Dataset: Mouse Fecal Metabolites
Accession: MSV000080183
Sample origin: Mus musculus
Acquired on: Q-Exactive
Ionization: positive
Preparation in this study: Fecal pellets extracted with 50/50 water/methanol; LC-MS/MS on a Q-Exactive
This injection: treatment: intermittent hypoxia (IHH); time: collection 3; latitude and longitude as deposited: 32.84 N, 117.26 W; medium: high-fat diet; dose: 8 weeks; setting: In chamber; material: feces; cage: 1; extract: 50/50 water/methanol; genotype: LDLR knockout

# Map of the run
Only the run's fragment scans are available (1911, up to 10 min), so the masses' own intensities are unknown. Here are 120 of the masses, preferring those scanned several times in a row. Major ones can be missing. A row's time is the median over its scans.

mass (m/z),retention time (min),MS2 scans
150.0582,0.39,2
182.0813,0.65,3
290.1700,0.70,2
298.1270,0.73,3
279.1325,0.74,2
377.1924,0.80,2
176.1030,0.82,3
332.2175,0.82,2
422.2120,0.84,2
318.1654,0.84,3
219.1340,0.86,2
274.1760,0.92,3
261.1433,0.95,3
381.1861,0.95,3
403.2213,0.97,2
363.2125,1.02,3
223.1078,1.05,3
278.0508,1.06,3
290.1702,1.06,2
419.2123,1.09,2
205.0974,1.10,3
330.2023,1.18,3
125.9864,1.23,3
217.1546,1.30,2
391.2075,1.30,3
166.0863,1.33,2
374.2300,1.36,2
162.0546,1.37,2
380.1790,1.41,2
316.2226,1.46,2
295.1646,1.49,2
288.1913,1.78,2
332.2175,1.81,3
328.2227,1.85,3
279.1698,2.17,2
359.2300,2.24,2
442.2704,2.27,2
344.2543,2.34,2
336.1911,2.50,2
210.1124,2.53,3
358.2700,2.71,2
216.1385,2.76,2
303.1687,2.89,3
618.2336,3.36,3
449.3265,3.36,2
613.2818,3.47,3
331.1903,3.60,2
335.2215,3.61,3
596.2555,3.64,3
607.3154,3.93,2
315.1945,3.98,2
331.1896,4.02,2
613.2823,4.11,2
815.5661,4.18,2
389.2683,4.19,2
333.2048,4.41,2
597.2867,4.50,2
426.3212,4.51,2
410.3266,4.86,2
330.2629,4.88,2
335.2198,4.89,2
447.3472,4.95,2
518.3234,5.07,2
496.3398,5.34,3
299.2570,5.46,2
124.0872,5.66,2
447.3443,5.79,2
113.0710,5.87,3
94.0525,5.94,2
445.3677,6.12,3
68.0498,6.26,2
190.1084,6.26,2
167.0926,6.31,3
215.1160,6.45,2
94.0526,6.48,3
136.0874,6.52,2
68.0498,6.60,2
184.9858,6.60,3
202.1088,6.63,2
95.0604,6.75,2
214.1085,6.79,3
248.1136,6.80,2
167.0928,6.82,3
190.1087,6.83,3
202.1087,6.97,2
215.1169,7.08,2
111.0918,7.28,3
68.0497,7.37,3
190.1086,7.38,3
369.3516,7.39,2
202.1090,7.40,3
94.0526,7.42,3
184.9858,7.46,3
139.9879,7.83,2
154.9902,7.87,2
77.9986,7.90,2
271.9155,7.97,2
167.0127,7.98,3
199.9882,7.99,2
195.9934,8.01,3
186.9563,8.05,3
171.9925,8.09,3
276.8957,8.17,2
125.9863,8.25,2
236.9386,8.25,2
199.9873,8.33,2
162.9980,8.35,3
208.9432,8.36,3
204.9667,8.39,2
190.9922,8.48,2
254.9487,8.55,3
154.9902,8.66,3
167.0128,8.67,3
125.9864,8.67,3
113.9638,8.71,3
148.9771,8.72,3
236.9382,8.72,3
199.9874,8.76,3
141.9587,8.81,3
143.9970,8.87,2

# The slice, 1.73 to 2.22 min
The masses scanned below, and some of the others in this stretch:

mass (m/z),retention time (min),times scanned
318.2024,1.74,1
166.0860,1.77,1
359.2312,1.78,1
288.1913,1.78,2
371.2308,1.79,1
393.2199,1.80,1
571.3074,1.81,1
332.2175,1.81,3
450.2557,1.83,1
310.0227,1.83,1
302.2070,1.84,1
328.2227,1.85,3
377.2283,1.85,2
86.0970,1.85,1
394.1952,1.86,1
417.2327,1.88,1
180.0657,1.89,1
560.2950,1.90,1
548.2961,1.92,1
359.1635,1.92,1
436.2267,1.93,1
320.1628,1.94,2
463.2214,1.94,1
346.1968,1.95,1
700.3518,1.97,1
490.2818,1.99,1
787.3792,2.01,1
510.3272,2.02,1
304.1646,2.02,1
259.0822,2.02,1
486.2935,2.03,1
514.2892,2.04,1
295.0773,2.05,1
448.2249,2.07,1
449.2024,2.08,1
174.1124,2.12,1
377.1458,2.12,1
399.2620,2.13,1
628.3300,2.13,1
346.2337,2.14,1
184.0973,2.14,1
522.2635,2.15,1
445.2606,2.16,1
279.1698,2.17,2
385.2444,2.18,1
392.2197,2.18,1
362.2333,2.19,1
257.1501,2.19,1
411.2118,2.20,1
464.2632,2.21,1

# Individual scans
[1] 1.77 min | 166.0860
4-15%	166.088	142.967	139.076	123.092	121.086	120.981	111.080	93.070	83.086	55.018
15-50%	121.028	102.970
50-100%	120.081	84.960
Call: Composition C9H12NO2+; not identified further. May be an in-source fragment. Confidence 1.00.
Peaks:
- 55.018 C3H3O+
- 83.086 C6H11+ (loss of C3HNO2)
- 93.070 C7H9+ (loss of C2H3NO2)
- 111.080 C7H11O+ (loss of C2HNO)
- 120.081 C8H10N+ (loss of CH2O2)
- 121.028 C7H5O2+ (loss of C2H7N)
- 139.076 C8H11O2+ (loss of HCN)

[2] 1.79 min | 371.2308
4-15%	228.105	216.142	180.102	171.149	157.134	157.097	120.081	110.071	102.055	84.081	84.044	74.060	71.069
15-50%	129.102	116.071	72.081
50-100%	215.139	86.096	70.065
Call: Likely formula C17H30N4O5 ([M+H]+, ion C17H31N4O5+). Confidence 0.97. Likely class: Polypeptides.
Peaks:
- 70.065 C4H8N+
- 72.081 C4H10N+
- 74.060 C3H8NO+
- 84.044 C4H6NO+
- 84.081 C5H10N+
- 86.096 C5H12N+
- 102.055 C4H8NO2+
- 110.071 C5H8N3+
- 116.071 C5H10NO2+
- 120.081 C8H10N+
- 129.102 C6H13N2O+
- 157.097 C7H13N2O2+
- 157.134 C8H17N2O+
- 171.149 C9H19N2O+
- 180.102 C10H14NO2+
- 215.139 C10H19N2O3+
Ranked candidates for C17H30N4O5 [M+H]+:
- CC(C)C(NC(=O)C1CCCN1C(=O)C(NC(=O)CN)C(C)C)C(=O)O (in silico), p=0.13
- CCC(C)C(NC(N)=O)C(=O)N1CCCC1C(=O)NC(C(=O)O)C(C)C (in silico), p=0.03
- none of these, p=0.84

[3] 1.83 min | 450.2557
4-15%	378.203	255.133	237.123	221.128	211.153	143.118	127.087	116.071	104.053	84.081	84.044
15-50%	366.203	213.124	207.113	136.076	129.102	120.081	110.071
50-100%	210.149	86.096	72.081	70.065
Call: Fragments with one fitting formula: 136.076 C8H10NO+, 120.081 C8H10N+, 116.071 C5H10NO2+, 86.096 C5H12N+, 84.081 C5H10N+, 84.044 C4H6NO+, 72.081 C4H10N+, 70.065 C4H8N+. Possible markers: 136.076 (tyrosine immonium), 120.081 (phenylalanine immonium), 86.096 (leucine or isoleucine immonium).

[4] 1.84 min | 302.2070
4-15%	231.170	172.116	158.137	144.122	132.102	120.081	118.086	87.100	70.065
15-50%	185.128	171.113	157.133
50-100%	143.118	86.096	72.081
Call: Likely formula C14H27N3O4 ([M+H]+, ion C14H28N3O4+). Confidence 0.99.
Peaks:
- 70.065 C4H8N+
- 72.081 C4H10N+
- 86.096 C5H12N+
- 118.086 C5H12NO2+
- 120.081 C8H10N+
- 132.102 C6H14NO2+
- 143.118 C7H15N2O+
- 157.133 C8H17N2O+
- 171.113 C8H15N2O2+
- 185.128 C9H17N2O2+
- 231.170 C11H23N2O3+ (loss of C3H5NO)
Ranked candidates for C14H27N3O4 [M+H]+:
- Ala-Val-Ile, CCC(C)C(NC(=O)C(NC(=O)C(C)N)C(C)C)C(=O)O, p=0.18
- Ala-Val-Leu, CC(C)CC(NC(=O)C(NC(=O)C(C)N)C(C)C)C(=O)O, p=0.12
- none of these, p=0.70

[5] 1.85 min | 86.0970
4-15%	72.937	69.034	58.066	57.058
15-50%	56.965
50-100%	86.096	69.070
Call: Composition C5H12N+; not identified further. Confidence 1.00.
Peaks:
- 58.066 C3H8N+ (loss of C2H4)
- 69.070 C5H9+ (loss of NH3)
- 86.096 C5H12N+ precursor

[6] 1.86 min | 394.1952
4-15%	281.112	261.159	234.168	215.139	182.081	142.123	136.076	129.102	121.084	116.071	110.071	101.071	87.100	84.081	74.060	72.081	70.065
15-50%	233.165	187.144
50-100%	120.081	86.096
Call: Likely formula C19H27N3O6 ([M+H]+, ion C19H28N3O6+). Confidence 0.96. Likely class: Carboxylic acids and derivatives.
Peaks:
- 70.065 C4H8N+
- 72.081 C4H10N+
- 74.060 C3H8NO+
- 84.081 C5H10N+
- 86.096 C5H12N+
- 101.071 C4H9N2O+
- 110.071 C5H8N3+
- 116.071 C5H10NO2+
- 120.081 C8H10N+
- 129.102 C6H13N2O+
- 136.076 C8H10NO+
- 142.123 C8H16NO+
- 182.081 C9H12NO3+
- 187.144 C9H19N2O2+
- 215.139 C10H19N2O3+
- 233.165 C14H21N2O+
- 261.159 C15H21N2O2+
- 281.112 C13H17N2O5+
Ranked candidates for C19H27N3O6 [M+H]+:
- Ile-Phe-Asp, CCC(C)C(N)C(=O)NC(Cc1ccccc1)C(=O)NC(CC(=O)O)C(=O)O, p=0.51
- Leu-Phe-Asp, CC(C)CC(N)C(=O)NC(Cc1ccccc1)C(=O)NC(CC(=O)O)C(=O)O, p=0.09
- none of these, p=0.40

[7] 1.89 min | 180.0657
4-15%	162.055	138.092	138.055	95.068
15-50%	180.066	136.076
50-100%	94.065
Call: [M+H]+, C9H9NO3, CC(=O)Nc1ccc(C(=O)O)cc1, 4-Acetamidobenzoic acid [level 2]. (Benzenoids > Benzene and substituted derivatives).
Peaks:
- 94.065 C6H8N+ (loss of C3H2O3)
- 136.076 C8H10NO+ (loss of CO2)
- 138.055 C7H8NO2+ (loss of C2H2O)
- 162.055 C9H8NO2+ (loss of H2O)
- 180.066 C9H10NO3+ precursor

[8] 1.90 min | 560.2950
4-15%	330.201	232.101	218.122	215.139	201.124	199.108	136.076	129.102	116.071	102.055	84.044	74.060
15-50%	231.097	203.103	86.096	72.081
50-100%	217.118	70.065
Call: Likely formula C24H41N5O10 ([M+H]+, ion C24H42N5O10+). Confidence 1.00. Likely class: Polypeptides.
Peaks:
- 70.065 C4H8N+
- 72.081 C4H10N+
- 74.060 C3H8NO+
- 84.044 C4H6NO+
- 86.096 C5H12N+
- 102.055 C4H8NO2+
- 116.071 C5H10NO2+
- 129.102 C6H13N2O+
- 136.076 C8H10NO+
- 199.108 C9H15N2O3+
- 201.124 C9H17N2O3+
- 203.103 C8H15N2O4+
- 215.139 C10H19N2O3+
- 217.118 C9H17N2O4+
- 231.097 C9H15N2O5+
- 330.201 C15H28N3O5+
Ranked candidates for C24H41N5O10 [M+H]+:
- CCC(C)C(NC(=O)C(CCC(=O)O)NC(=O)C(N)C(C)O)C(=O)N1CCCC1C(=O)NC(C(=O)O)C(C)O (in silico), p=0.12
- CC(C)CC(NC(=O)C(CCC(=O)O)NC(=O)C(N)C(C)O)C(=O)N1CCCC1C(=O)NC(C(=O)O)C(C)O (in silico), p=0.03
- none of these, p=0.85

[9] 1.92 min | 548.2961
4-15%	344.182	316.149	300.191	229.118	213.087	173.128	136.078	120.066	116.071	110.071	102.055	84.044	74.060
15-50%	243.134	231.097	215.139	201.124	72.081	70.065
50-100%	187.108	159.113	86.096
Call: Likely formula C23H41N5O10 ([M+H]+, ion C23H42N5O10+). Confidence 0.92. Likely class: Carboxylic acids and derivatives.
Peaks:
- 70.065 C4H8N+
- 72.081 C4H10N+
- 74.060 C3H8NO+
- 84.044 C4H6NO+
- 86.096 C5H12N+
- 102.055 C4H8NO2+
- 110.071 C5H8N3+
- 116.071 C5H10NO2+
- 120.066 C4H10NO3+
- 159.113 C7H15N2O2+
- 173.128 C8H17N2O2+
- 187.108 C8H15N2O3+
- 201.124 C9H17N2O3+
- 213.087 C9H13N2O4+
- 215.139 C10H19N2O3+
- 229.118 C10H17N2O4+
- 231.097 C9H15N2O5+
- 243.134 C11H19N2O4+
- 300.191 C14H26N3O4+
- 316.149 C13H22N3O6+
- 344.182 C15H26N3O6+
Ranked candidates for C23H41N5O10 [M+H]+:
- CC(C)CC(NC(=O)C(NC(=O)C(N)CO)C(C)C)C(=O)NC(CCC(=O)O)C(=O)NC(C(=O)O)C(C)O (in silico), p=0.14
- none of these, p=0.86

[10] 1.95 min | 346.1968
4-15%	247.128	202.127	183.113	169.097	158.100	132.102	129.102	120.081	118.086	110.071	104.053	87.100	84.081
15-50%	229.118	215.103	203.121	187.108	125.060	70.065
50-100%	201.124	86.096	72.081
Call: Likely formula C15H27N3O6 ([M+H]+, ion C15H28N3O6+). Confidence 0.96. Likely class: Polypeptides.
Peaks:
- 70.065 C4H8N+
- 72.081 C4H10N+
- 84.081 C5H10N+
- 86.096 C5H12N+
- 110.071 C5H8N3+
- 118.086 C5H12NO2+
- 120.081 C8H10N+
- 125.060 C7H9O2+
- 129.102 C6H13N2O+
- 132.102 C6H14NO2+
- 169.097 C8H13N2O2+
- 183.113 C9H15N2O2+
- 187.108 C8H15N2O3+
- 201.124 C9H17N2O3+
- 215.103 C9H15N2O4+
- 229.118 C10H17N2O4+
- 247.128 C10H19N2O5+ (loss of C5H9NO)
Ranked candidates for C15H27N3O6 [M+H]+:
- Val-Asp-Ile, CCC(C)C(NC(=O)C(CC(=O)O)NC(=O)C(N)C(C)C)C(=O)O, p=0.09
- Val-Asp-Leu, CC(C)CC(NC(=O)C(CC(=O)O)NC(=O)C(N)C(C)C)C(=O)O, p=0.07
- none of these, p=0.84

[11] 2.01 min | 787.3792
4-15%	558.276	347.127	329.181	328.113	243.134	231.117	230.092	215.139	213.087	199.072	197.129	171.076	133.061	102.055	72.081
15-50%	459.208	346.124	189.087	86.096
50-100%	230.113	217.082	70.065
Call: Likely formula C33H54N8O14 ([M+H]+, ion C33H55N8O14+). Confidence 0.93. Likely class: Carboxylic acids and derivatives.
Peaks:
- 70.065 C4H8N+
- 72.081 C4H10N+
- 86.096 C5H12N+
- 102.055 C4H8NO2+
- 133.061 C4H9N2O3+
- 171.076 C7H11N2O3+
- 189.087 C7H13N2O4+
- 197.129 C10H17N2O2+
- 213.087 C9H13N2O4+
- 215.139 C10H19N2O3+
- 217.082 C8H13N2O5+
- 230.092 C12H12N3O2+
- 230.113 C9H16N3O4+
- 243.134 C11H19N2O4+
Ranked candidates for C33H54N8O14 [M+H]+:
- CCC(C)C(NC(=O)C(CCC(=O)O)NC(=O)C(CCC(=O)O)NC(=O)C(N)CO)C(=O)NC(C(=O)N1CCCC1C(=O)NC(CC(N)=O)C(=O)O)C(C)C (in silico), p=0.11
- none of these, p=0.89

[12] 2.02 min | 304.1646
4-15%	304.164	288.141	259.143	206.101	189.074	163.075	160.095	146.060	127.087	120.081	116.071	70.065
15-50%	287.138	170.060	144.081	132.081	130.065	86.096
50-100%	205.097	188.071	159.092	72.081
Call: Tentative: Val-trp (C16H21N3O3, [M+H]+), CC(C)C(N)C(=O)NC(Cc1c[nH]c2ccccc12)C(=O)O, or a close isomer. Compound class: Organic acids and derivatives / Carboxylic acids and derivatives.
Peaks:
- 70.065 C4H8N+
- 72.081 C4H10N+
- 86.096 C5H12N+
- 116.071 C5H10NO2+
- 120.081 C8H10N+
- 127.087 C6H11N2O+
- 130.065 C9H8N+
- 132.081 C9H10N+
- 144.081 C10H10N+
- 146.060 C9H8NO+
- 159.092 C10H11N2+
- 163.075 C10H11O2+
- 170.060 C11H8NO+
- 188.071 C11H10NO2+
- 205.097 C11H13N2O2+ (loss of C5H9NO)
- 287.138 C16H19N2O3+ (loss of NH3)
- 304.164 C16H22N3O3+ precursor

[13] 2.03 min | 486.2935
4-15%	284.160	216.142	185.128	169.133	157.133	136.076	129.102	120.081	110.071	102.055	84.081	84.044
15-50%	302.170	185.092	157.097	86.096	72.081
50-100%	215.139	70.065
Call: Likely formula C22H39N5O7 ([M+H]+, ion C22H40N5O7+). Confidence 0.98. Likely class: Polypeptides.
Peaks:
- 70.065 C4H8N+
- 72.081 C4H10N+
- 84.044 C4H6NO+
- 84.081 C5H10N+
- 86.096 C5H12N+
- 102.055 C4H8NO2+
- 110.071 C5H8N3+
- 120.081 C8H10N+
- 129.102 C6H13N2O+
- 136.076 C8H10NO+
- 157.097 C7H13N2O2+
- 157.133 C8H17N2O+
- 169.133 C9H17N2O+
- 185.092 C8H13N2O3+
- 185.128 C9H17N2O2+
- 215.139 C10H19N2O3+
- 284.160 C13H22N3O4+
- 302.170 C13H24N3O5+
Ranked candidates for C22H39N5O7 [M+H]+:
- CC(C)CC(NC(=O)C(C)N)C(=O)NC(CO)C(=O)N1CCCC1C(=O)NC(C(=O)O)C(C)C (in silico), p=0.06
- CC(C)CC(N)C(=O)NC(C)C(=O)NC(CO)C(=O)N1CCCC1C(=O)NC(C(=O)O)C(C)C (in silico), p=0.06
- none of these, p=0.88

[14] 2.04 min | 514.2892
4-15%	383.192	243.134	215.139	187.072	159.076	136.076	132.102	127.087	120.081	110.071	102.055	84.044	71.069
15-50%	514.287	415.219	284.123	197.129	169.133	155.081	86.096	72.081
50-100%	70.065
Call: Likely formula C23H39N5O8 ([M+H]+, ion C23H40N5O8+). Confidence 0.97.
Peaks:
- 70.065 C4H8N+
- 72.081 C4H10N+
- 84.044 C4H6NO+
- 86.096 C5H12N+
- 102.055 C4H8NO2+
- 110.071 C5H8N3+
- 120.081 C8H10N+
- 127.087 C6H11N2O+
- 132.102 C6H14NO2+
- 136.076 C8H10NO+
- 155.081 C7H11N2O2+
- 159.076 C6H11N2O3+
- 169.133 C9H17N2O+
- 187.072 C7H11N2O4+
- 197.129 C10H17N2O2+
- 215.139 C10H19N2O3+
- 243.134 C11H19N2O4+
- 284.123 C12H18N3O5+
- 383.192 C17H27N4O6+
- 415.219 C18H31N4O7+ (loss of C5H9NO)
- 514.287 C23H40N5O8+ precursor
Ranked candidates for C23H39N5O8 [M+H]+:
- CC(C)CC(NC(=O)C(CCC(=O)O)NC(=O)CNC(=O)C1CCCN1C(=O)C(N)C(C)C)C(=O)O (in silico), p=0.09
- CCC(C)C(NC(=O)C(CCC(=O)O)NC(=O)CNC(=O)C1CCCN1C(=O)C(N)C(C)C)C(=O)O (in silico), p=0.04
- none of these, p=0.87

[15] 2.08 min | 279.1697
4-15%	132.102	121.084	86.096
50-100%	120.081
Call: H-Phe-Leu-OH, C15H22N2O3, [M+H]+, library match (level 2). SMILES c1(CC(N)C(=O)NC(CC(C)C)C(=O)O)ccccc1 The spectrum does not separate it from Phenylalanylisoleucine (CCC(C)C(NC(=O)C(N)Cc1ccccc1)C(=O)O). Class: Organic acids and derivatives / Carboxylic acids and derivatives.
Peaks:
- 86.096 C5H12N+
- 120.081 C8H10N+
- 132.102 C6H14NO2+

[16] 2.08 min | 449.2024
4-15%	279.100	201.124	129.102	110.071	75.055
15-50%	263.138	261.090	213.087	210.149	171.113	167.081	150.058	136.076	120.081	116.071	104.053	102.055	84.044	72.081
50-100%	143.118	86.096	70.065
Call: Ion formula probably C18H33N4O7S+. Confidence 0.78.
Peaks:
- 70.065 C4H8N+
- 72.081 C4H10N+
- 75.055 C2H7N2O+
- 84.044 C4H6NO+
- 86.096 C5H12N+
- 102.055 C4H8NO2+
- 104.053 C4H10NS+
- 110.071 C5H8N3+
- 116.071 C5H10NO2+
- 120.081 C8H10N+
- 129.102 C6H13N2O+
- 136.076 C8H10NO+
- 143.118 C7H15N2O+
- 150.058 C5H12NO2S+
- 167.081 C8H11N2O2+
- 171.113 C8H15N2O2+
- 201.124 C9H17N2O3+
- 210.149 C12H20NO2+
- 213.087 C9H13N2O4+
- 261.090 C10H17N2O4S+
- 263.138 C14H19N2O3+
- 279.100 C10H19N2O5S+

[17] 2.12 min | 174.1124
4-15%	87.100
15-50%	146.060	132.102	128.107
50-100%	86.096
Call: [M+H]+ of N-acetyl-l-leucine (C8H15NO3); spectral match. C(C(C)C)C(NC(C)=O)C(=O)O Stereochemistry is not determined. Class: Carboxylic acids and derivatives.
Peaks:
- 86.096 C5H12N+ (loss of C3H4O3)
- 128.107 C7H14NO+ (loss of CH2O2)
- 132.102 C6H14NO2+ (loss of C2H2O)

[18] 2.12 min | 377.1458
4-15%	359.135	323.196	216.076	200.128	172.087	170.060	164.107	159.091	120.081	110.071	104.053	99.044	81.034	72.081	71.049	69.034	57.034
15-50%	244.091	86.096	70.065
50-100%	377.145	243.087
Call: [M+H]+ of C17H20N4O6. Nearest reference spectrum Riboflavin, Cc1cc2nc3c(=O)[nH]c(=O)nc-3n(CC(O)C(O)C(O)CO)c2cc1C; the fit is partial, so an isomer is as likely. (Organoheterocyclic compounds / Pteridines and derivatives).
Peaks:
- 57.034 C3H5O+
- 69.034 C4H5O+
- 71.049 C4H7O+
- 81.034 C5H5O+
- 99.044 C5H7O2+
- 172.087 C10H10N3+
- 216.076 C11H10N3O2+
- 359.135 C17H19N4O5+ (loss of H2O)
- 377.145 C17H21N4O6+ precursor

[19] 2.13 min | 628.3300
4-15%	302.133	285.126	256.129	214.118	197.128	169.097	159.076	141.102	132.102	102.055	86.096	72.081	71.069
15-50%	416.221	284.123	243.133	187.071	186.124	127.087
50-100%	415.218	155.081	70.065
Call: Likely formula C27H45N7O10 ([M+H]+, ion C27H46N7O10+). Confidence 0.93. Likely class: Carboxylic acids and derivatives.
Peaks:
- 70.065 C4H8N+
- 72.081 C4H10N+
- 86.096 C5H12N+
- 102.055 C4H8NO2+
- 127.087 C6H11N2O+
- 132.102 C6H14NO2+
- 141.102 C7H13N2O+
- 155.081 C7H11N2O2+
- 159.076 C6H11N2O3+
- 169.097 C8H13N2O2+
- 186.124 C8H16N3O2+
- 187.071 C7H11N2O4+
- 197.128 C10H17N2O2+
- 214.118 C9H16N3O3+
- 243.133 C11H19N2O4+
- 256.129 C11H18N3O4+
- 284.123 C12H18N3O5+
- 415.218 C18H31N4O7+

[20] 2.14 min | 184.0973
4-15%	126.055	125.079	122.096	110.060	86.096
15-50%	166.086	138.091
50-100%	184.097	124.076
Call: Likely formula C9H13NO3 ([M+H]+, ion C9H14NO3+). Confidence 0.89.
Peaks:
- 86.096 C5H12N+ (loss of C4H2O3)
- 110.060 C6H8NO+ (loss of C3H6O2)
- 122.096 C8H12N+ (loss of CH2O3)
- 124.076 C7H10NO+ (loss of C2H4O2)
- 126.055 C6H8NO2+ (loss of C3H6O)
- 138.091 C8H12NO+ (loss of CH2O2)
- 166.086 C9H12NO2+ (loss of H2O)
- 184.097 C9H14NO3+ precursor
Ranked candidates for C9H13NO3 [M+H]+:
- CC1(C)OC(=O)C2C(=O)NCCC21, p=0.07
- O=C(O)CC12CCCN1C(=O)CC2 (in silico), p=0.04
- none of these, p=0.89

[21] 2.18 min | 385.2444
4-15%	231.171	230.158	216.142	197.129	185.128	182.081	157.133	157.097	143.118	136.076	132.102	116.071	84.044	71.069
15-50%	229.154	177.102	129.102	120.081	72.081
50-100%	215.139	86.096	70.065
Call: Likely formula C18H32N4O5 ([M+H]+, ion C18H33N4O5+). Confidence 0.98. Likely class: Polypeptides.
Peaks:
- 70.065 C4H8N+
- 72.081 C4H10N+
- 84.044 C4H6NO+
- 86.096 C5H12N+
- 116.071 C5H10NO2+
- 120.081 C8H10N+
- 129.102 C6H13N2O+
- 132.102 C6H14NO2+
- 136.076 C8H10NO+
- 143.118 C7H15N2O+
- 157.097 C7H13N2O2+
- 157.133 C8H17N2O+
- 177.102 C10H13N2O+
- 182.081 C9H12NO3+
- 185.128 C9H17N2O2+
- 197.129 C10H17N2O2+
- 215.139 C10H19N2O3+
- 229.154 C11H21N2O3+
- 231.171 C11H23N2O3+

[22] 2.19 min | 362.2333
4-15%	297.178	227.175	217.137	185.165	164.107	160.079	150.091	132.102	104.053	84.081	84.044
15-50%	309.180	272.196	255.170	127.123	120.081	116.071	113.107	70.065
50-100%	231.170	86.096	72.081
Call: Fragments with one fitting formula: 127.123 C7H15N2+, 120.081 C8H10N+, 116.071 C5H10NO2+, 113.107 C6H13N2+, 86.096 C5H12N+, 84.081 C5H10N+, 84.044 C4H6NO+, 72.081 C4H10N+, 70.065 C4H8N+. Possible markers: 120.081 (phenylalanine immonium), 86.096 (leucine or isoleucine immonium), 70.065 (proline immonium).

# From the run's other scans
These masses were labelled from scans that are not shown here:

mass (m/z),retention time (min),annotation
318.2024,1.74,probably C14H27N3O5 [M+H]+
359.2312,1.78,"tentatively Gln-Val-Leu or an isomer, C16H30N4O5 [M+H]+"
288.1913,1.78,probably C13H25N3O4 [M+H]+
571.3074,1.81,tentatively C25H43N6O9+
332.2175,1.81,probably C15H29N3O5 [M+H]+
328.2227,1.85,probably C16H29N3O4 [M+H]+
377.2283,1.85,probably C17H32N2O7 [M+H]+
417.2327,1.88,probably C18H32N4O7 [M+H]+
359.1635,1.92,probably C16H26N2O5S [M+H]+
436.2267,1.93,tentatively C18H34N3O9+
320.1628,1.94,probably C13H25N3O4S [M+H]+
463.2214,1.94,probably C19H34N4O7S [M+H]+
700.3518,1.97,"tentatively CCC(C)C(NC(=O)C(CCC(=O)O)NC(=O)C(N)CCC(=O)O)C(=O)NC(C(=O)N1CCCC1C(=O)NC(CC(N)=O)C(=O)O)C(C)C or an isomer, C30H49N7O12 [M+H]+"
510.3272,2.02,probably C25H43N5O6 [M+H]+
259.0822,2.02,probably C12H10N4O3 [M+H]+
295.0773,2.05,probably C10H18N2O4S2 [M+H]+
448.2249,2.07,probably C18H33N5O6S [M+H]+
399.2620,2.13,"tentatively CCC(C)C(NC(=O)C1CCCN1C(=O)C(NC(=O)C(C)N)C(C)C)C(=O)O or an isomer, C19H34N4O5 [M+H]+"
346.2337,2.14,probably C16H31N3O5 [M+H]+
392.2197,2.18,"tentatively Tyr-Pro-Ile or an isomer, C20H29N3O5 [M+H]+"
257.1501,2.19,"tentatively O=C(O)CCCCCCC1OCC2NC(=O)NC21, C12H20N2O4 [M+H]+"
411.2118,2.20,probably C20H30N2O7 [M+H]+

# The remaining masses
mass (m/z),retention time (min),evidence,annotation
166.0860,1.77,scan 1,C9H12NO2+
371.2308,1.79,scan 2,probably C17H30N4O5 [M+H]+
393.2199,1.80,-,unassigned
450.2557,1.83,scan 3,unassigned
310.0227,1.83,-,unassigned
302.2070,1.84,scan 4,probably C14H27N3O4 [M+H]+
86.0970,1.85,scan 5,C5H12N+
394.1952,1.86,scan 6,probably C19H27N3O6 [M+H]+
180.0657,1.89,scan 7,"putatively 4-Acetamidobenzoic acid, C9H9NO3 [M+H]+"
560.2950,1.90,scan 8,probably C24H41N5O10 [M+H]+
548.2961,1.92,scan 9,probably C23H41N5O10 [M+H]+
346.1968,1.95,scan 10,probably C15H27N3O6 [M+H]+
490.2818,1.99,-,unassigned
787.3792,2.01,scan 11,probably C33H54N8O14 [M+H]+
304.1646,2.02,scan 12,"tentatively Val-trp or an isomer, C16H21N3O3 [M+H]+"
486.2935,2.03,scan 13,probably C22H39N5O7 [M+H]+
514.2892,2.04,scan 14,probably C23H39N5O8 [M+H]+
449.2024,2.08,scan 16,tentatively C18H33N4O7S+
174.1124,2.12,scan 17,"putatively N-acetyl-l-leucine or an isomer, C8H15NO3 [M+H]+"
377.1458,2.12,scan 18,"tentatively Riboflavin or an isomer, C17H20N4O6 [M+H]+"
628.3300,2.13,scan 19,probably C27H45N7O10 [M+H]+
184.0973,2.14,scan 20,probably C9H13NO3 [M+H]+
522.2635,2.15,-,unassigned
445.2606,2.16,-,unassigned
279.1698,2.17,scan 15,"putatively H-Phe-Leu-OH or an isomer, C15H22N2O3 [M+H]+"
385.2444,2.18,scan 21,probably C18H32N4O5 [M+H]+
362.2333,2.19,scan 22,unassigned
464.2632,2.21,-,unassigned